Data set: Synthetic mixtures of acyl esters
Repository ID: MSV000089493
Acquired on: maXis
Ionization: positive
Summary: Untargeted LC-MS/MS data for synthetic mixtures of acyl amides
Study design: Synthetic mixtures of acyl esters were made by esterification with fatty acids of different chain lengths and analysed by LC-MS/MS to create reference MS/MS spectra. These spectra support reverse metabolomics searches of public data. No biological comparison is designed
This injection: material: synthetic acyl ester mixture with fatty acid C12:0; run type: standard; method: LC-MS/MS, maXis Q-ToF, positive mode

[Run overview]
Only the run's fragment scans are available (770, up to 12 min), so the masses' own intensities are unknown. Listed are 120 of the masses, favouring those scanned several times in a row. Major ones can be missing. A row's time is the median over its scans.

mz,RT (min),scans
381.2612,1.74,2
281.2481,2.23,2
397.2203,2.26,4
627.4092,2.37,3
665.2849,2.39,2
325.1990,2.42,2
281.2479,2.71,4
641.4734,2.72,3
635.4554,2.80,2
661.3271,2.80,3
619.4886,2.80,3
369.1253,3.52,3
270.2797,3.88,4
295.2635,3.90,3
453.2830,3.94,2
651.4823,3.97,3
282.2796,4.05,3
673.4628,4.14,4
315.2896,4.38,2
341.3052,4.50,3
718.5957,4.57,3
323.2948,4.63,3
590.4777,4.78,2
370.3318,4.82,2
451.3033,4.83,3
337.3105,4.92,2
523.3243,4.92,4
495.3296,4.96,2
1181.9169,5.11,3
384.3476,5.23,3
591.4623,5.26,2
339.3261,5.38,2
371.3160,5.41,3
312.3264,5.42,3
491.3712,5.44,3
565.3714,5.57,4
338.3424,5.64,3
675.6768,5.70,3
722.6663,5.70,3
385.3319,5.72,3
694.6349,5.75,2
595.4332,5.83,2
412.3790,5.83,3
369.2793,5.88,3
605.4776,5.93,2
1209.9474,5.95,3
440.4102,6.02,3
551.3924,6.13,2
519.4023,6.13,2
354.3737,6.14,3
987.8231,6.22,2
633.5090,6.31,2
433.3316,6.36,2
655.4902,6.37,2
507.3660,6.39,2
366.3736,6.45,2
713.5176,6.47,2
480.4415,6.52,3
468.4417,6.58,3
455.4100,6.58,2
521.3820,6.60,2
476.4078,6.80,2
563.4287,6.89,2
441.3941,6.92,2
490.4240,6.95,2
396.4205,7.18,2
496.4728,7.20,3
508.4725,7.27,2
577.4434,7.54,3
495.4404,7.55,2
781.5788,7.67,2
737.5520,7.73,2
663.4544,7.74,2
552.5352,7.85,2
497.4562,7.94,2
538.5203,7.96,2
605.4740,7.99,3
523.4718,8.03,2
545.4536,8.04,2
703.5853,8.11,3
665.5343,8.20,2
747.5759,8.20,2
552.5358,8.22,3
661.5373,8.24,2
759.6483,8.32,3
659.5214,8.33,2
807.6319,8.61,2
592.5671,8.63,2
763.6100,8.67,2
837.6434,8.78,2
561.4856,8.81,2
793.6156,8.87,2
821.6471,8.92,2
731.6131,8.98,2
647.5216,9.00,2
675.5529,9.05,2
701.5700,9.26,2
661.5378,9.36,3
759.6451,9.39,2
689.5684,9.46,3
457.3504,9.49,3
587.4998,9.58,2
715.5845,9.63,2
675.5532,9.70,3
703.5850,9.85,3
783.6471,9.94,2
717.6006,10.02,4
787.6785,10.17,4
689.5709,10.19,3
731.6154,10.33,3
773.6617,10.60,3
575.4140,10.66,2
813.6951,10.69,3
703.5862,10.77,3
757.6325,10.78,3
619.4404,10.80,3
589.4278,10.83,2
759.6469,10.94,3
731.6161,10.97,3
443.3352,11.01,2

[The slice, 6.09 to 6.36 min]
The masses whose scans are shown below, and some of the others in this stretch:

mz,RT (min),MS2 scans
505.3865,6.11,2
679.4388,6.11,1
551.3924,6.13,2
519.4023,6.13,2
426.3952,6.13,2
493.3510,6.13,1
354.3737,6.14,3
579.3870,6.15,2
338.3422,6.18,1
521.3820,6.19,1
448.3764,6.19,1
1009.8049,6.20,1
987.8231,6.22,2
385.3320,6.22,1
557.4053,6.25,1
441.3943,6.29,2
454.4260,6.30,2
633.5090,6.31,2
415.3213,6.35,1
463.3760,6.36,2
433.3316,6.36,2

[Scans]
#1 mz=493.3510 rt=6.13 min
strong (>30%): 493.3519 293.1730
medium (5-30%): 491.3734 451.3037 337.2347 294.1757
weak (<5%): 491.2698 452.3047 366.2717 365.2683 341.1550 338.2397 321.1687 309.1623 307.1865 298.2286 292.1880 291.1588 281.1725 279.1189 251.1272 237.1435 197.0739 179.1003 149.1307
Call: Tentative composition C27H50NaO6+. Confidence 0.72.
Fragment ions: 493.3519 = C27H50NaO6+ (precursor); 451.3037 = C24H44NaO6+; 365.2683 = C22H37O4+; 337.2347 = C18H34NaO4+; 293.1730 = C15H26NaO4+; 251.1272 = C14H19O4+

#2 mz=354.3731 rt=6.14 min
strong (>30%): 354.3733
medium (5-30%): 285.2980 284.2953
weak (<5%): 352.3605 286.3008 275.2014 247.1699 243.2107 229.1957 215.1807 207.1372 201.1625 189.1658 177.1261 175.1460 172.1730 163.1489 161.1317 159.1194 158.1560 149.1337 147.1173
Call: C23H48NO+; most likely C23H47NO as [M+H]+. No structure assigned. A better scan would help confirm this. Confidence 0.88.
Fragment ions: 354.3733 = C23H48NO+ (precursor); 284.2953 = C18H38NO+
Ranked candidates for C23H47NO [M+H]+: N,N-dimethylhenicosanamide, CCCCCCCCCCCCCCCCCCCCC(=O)N(C)C, p=10%; N-propan-2-ylicosanamide, CCCCCCCCCCCCCCCCCCCC(=O)NC(C)C, p=3%; not listed, p=87%

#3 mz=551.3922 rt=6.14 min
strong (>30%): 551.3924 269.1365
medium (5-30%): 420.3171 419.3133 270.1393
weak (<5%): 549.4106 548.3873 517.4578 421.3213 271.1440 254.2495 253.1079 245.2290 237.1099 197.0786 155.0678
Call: C30H56NaO7+; most likely C30H56O7 as [M+Na]+. No structure assigned. Confidence 0.86.
Fragment ions: 551.3924 = C30H56NaO7+ (precursor); 419.3133 = C24H44NaO4+; 269.1365 = C12H22NaO5+; 155.0678 = C6H12NaO3+

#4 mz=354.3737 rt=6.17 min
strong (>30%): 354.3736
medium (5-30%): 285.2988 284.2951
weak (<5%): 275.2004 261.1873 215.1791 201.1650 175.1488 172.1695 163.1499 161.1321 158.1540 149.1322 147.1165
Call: C23H48NO+; most likely C23H47NO as [M+H]+. No structure assigned. Confidence 0.98. Likely class: Fatty Acyls.
Fragment ions: 354.3736 = C23H48NO+ (precursor); 284.2951 = C18H38NO+; 172.1695 = C10H22NO+; 158.1540 = C9H20NO+
Ranked candidates for C23H47NO [M+H]+: amylamine-C18:0, CCCCCCCCCCCCCCCCCC(=O)NCCCCC, p=5%; CCCCCNC(=O)CCCCCCCCCCCCCCC(C)C (in silico), p=4%; N-(3-methylbutyl)octadecanamide, CCCCCCCCCCCCCCCCCC(=O)NCCC(C)C, p=4%; CCCCCCCCCCCCCCCCCC(=O)NCC(C)CC (in silico), p=3%; not listed, p=84%

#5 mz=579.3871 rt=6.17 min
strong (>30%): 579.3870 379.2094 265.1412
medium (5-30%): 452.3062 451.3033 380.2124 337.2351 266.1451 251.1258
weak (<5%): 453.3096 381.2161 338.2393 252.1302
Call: Formula: undetermined. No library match.

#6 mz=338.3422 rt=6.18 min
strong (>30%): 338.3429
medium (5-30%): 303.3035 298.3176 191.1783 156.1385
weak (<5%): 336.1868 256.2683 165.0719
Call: Tentative composition C22H44NO+.

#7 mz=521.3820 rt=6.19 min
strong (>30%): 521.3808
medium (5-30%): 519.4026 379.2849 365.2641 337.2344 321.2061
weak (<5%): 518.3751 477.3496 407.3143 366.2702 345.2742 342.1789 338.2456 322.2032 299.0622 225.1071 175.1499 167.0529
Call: Tentative composition C29H54NaO6+. A better scan would help confirm this.

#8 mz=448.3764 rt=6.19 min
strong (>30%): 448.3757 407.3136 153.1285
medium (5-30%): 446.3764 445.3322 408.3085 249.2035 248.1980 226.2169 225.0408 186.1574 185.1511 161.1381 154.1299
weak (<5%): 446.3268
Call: Ion formula C26H51NNaO3+; adduct and structure open. This ion alone may not settle the call.

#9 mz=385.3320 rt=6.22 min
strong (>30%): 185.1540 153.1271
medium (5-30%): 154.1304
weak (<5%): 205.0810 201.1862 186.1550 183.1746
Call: 2-hydroxy myristic acid-C9:0, CCCCCCCCCCCC(CC(=O)O)OC(=O)CCCCCCCC or a close isomer (C23H44O4, [M+H]+). Confidence 1.00. Likely class: Fatty Acyls.
Fragment ions: 185.1540 = C11H21O2+; 153.1271 = C10H17O+
Ranked candidates for C23H44O4 [M+H]+: 2-hydroxy myristic acid-C9:0, CCCCCCCCCCCC(CC(=O)O)OC(=O)CCCCCCCC, p=9%; 3-tridecanoyloxydecanoic acid, CCCCCCCCCCCCC(=O)OC(CCCCCCC)CC(=O)O, p=4%; 7-dodecanoyloxyundecanoic acid, CCCCCCCCCCCC(=O)OC(CCCC)CCCCCC(=O)O, p=4%; not listed, p=83%

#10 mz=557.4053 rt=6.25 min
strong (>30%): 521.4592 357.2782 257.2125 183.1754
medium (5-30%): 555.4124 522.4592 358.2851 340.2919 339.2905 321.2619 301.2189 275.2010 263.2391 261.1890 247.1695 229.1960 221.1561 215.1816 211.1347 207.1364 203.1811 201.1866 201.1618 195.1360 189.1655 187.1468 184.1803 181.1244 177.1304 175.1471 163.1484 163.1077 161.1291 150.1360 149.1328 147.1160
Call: Tentative composition C31H57O8+.

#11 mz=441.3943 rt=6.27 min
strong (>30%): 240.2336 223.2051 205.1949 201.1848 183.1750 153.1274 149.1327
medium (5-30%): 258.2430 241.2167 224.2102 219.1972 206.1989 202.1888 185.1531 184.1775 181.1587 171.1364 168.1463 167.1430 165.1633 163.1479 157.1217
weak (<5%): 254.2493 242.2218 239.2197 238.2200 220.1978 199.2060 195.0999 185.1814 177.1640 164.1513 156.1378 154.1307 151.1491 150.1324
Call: C27H53O4+; most likely C27H52O4 as [M+H]+. No structure assigned. Confidence 1.00. Likely class: Fatty Acyls.
Fragment ions: 241.2167 = C15H29O2+; 223.2051 = C15H27O+; 205.1949 = C15H25+; 201.1848 = C12H25O2+; 185.1531 = C11H21O2+; 183.1750 = C12H23O+; 181.1587 = C12H21O+; 167.1430 = C11H19O+; 165.1633 = C12H21+; 163.1479 = C12H19+; 157.1217 = C9H17O2+; 153.1274 = C10H17O+; 149.1327 = C11H17+
Ranked candidates for C27H52O4 [M+H]+: 15-dodecanoyloxypentadecanoic acid, CCCCCCCCCCCC(=O)OCCCCCCCCCCCCCCC(=O)O, p=13%; CCCCCCCCCCCCC(CC(=O)O)OC(=O)CCCCCCCCCCC (in silico), p=3%; not listed, p=84%

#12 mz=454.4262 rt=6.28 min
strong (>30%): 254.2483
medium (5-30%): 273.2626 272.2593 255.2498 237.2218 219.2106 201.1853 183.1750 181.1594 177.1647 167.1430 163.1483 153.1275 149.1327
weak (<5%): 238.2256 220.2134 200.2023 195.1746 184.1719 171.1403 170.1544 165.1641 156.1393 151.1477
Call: C28H56NO3+; most likely C28H55NO3 as [M+H]+. No structure assigned. Confidence 0.99. Likely class: Fatty Acyls.
Fragment ions: 272.2593 = C16H34NO2+; 254.2483 = C16H32NO+; 237.2218 = C16H29O+; 219.2106 = C16H27+; 201.1853 = C12H25O2+; 183.1750 = C12H23O+; 181.1594 = C12H21O+; 177.1647 = C13H21+; 167.1430 = C11H19O+; 163.1483 = C12H19+; 153.1275 = C10H17O+; 149.1327 = C11H17+
Ranked candidates for C28H55NO3 [M+H]+: CCCCCCCCCCCCCC(CC(N)=O)OC(=O)CCCCCCCCCCC (in silico), p=10%; not listed, p=90%

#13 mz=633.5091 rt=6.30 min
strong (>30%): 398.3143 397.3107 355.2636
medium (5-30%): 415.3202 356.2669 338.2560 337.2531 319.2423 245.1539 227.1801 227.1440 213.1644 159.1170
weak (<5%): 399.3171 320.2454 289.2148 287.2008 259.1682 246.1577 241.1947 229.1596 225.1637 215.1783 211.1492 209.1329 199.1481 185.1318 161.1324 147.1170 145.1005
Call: Ion formula C39H69O6+; adduct and structure open. Some main peaks are unassigned, so the spectrum may be mixed.

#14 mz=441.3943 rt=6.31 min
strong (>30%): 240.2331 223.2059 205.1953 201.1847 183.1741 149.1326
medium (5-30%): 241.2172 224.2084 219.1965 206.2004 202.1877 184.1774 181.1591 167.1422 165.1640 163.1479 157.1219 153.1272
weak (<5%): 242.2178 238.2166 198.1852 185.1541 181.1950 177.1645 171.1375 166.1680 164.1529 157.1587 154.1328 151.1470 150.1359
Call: C27H53O4+; most likely C27H52O4 as [M+H]+. No structure assigned. Confidence 1.00. Likely class: Fatty Acyls.
Fragment ions: 241.2172 = C15H29O2+; 223.2059 = C15H27O+; 205.1953 = C15H25+; 201.1847 = C12H25O2+; 185.1541 = C11H21O2+; 183.1741 = C12H23O+; 181.1591 = C12H21O+; 171.1375 = C10H19O2+; 167.1422 = C11H19O+; 165.1640 = C12H21+; 163.1479 = C12H19+; 157.1219 = C9H17O2+; 153.1272 = C10H17O+; 149.1326 = C11H17+
Ranked candidates for C27H52O4 [M+H]+: 15-dodecanoyloxypentadecanoic acid, CCCCCCCCCCCC(=O)OCCCCCCCCCCCCCCC(=O)O, p=13%; CCCCCCCCCCCCC(CC(=O)O)OC(=O)CCCCCCCCCCC (in silico), p=3%; not listed, p=84%

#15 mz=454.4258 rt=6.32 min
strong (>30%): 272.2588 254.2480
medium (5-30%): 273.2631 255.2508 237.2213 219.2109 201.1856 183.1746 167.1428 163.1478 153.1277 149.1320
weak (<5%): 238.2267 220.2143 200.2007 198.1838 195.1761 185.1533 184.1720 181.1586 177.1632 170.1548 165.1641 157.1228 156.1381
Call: C28H56NO3+; most likely C28H55NO3 as [M+H]+. No structure assigned. Confidence 0.99. Likely class: Fatty Acyls.
Fragment ions: 272.2588 = C16H34NO2+; 254.2480 = C16H32NO+; 237.2213 = C16H29O+; 219.2109 = C16H27+; 201.1856 = C12H25O2+; 183.1746 = C12H23O+; 167.1428 = C11H19O+; 163.1478 = C12H19+; 156.1381 = C9H18NO+; 153.1277 = C10H17O+; 149.1320 = C11H17+
Ranked candidates for C28H55NO3 [M+H]+: CCCCCCCCCCCCCC(CC(N)=O)OC(=O)CCCCCCCCCCC (in silico), p=10%; not listed, p=90%

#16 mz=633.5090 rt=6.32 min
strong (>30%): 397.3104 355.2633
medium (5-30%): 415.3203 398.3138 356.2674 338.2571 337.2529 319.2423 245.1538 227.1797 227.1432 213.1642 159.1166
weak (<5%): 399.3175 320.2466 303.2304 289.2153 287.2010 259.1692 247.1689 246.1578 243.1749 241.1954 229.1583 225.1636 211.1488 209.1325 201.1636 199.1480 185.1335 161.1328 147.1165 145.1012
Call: Ion formula C39H69O6+; adduct and structure open. Some main peaks are unassigned, so the spectrum may be mixed.

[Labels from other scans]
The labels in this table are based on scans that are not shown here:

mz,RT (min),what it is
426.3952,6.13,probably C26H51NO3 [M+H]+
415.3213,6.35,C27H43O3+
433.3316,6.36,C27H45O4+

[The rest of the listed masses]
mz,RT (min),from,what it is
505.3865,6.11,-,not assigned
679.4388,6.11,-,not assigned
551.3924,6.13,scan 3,probably C30H56O7 [M+Na]+
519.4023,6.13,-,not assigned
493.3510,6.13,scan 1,tentatively C27H50NaO6+
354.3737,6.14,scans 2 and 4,probably C23H47NO [M+H]+
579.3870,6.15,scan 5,not assigned
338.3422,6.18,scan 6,tentatively C22H44NO+
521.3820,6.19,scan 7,tentatively C29H54NaO6+
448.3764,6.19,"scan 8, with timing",probably [M+Na]+ of the molecule that gives 426.3952 (C26H51NO3)
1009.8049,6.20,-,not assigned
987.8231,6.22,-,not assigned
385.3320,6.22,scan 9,"2-hydroxy myristic acid-C9:0 or an isomer, C23H44O4 [M+H]+"
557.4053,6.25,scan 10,tentatively C31H57O8+
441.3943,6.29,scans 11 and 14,probably C27H52O4 [M+H]+
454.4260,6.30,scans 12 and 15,probably C28H55NO3 [M+H]+
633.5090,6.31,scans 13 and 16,probably C39H69O6+ (the spectrum may be mixed)
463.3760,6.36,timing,probably [M+Na]+ of the molecule that gives 441.3943 (C27H52O4)

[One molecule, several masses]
- At 6.13 min, 2 masses probably come from one molecule, C26H51NO3: 426.3952 [M+H]+ and 448.3764 [M+Na]+.
- At 6.29 min, 2 masses probably come from one molecule, C27H52O4: 441.3943 [M+H]+ and 463.3760 [M+Na]+.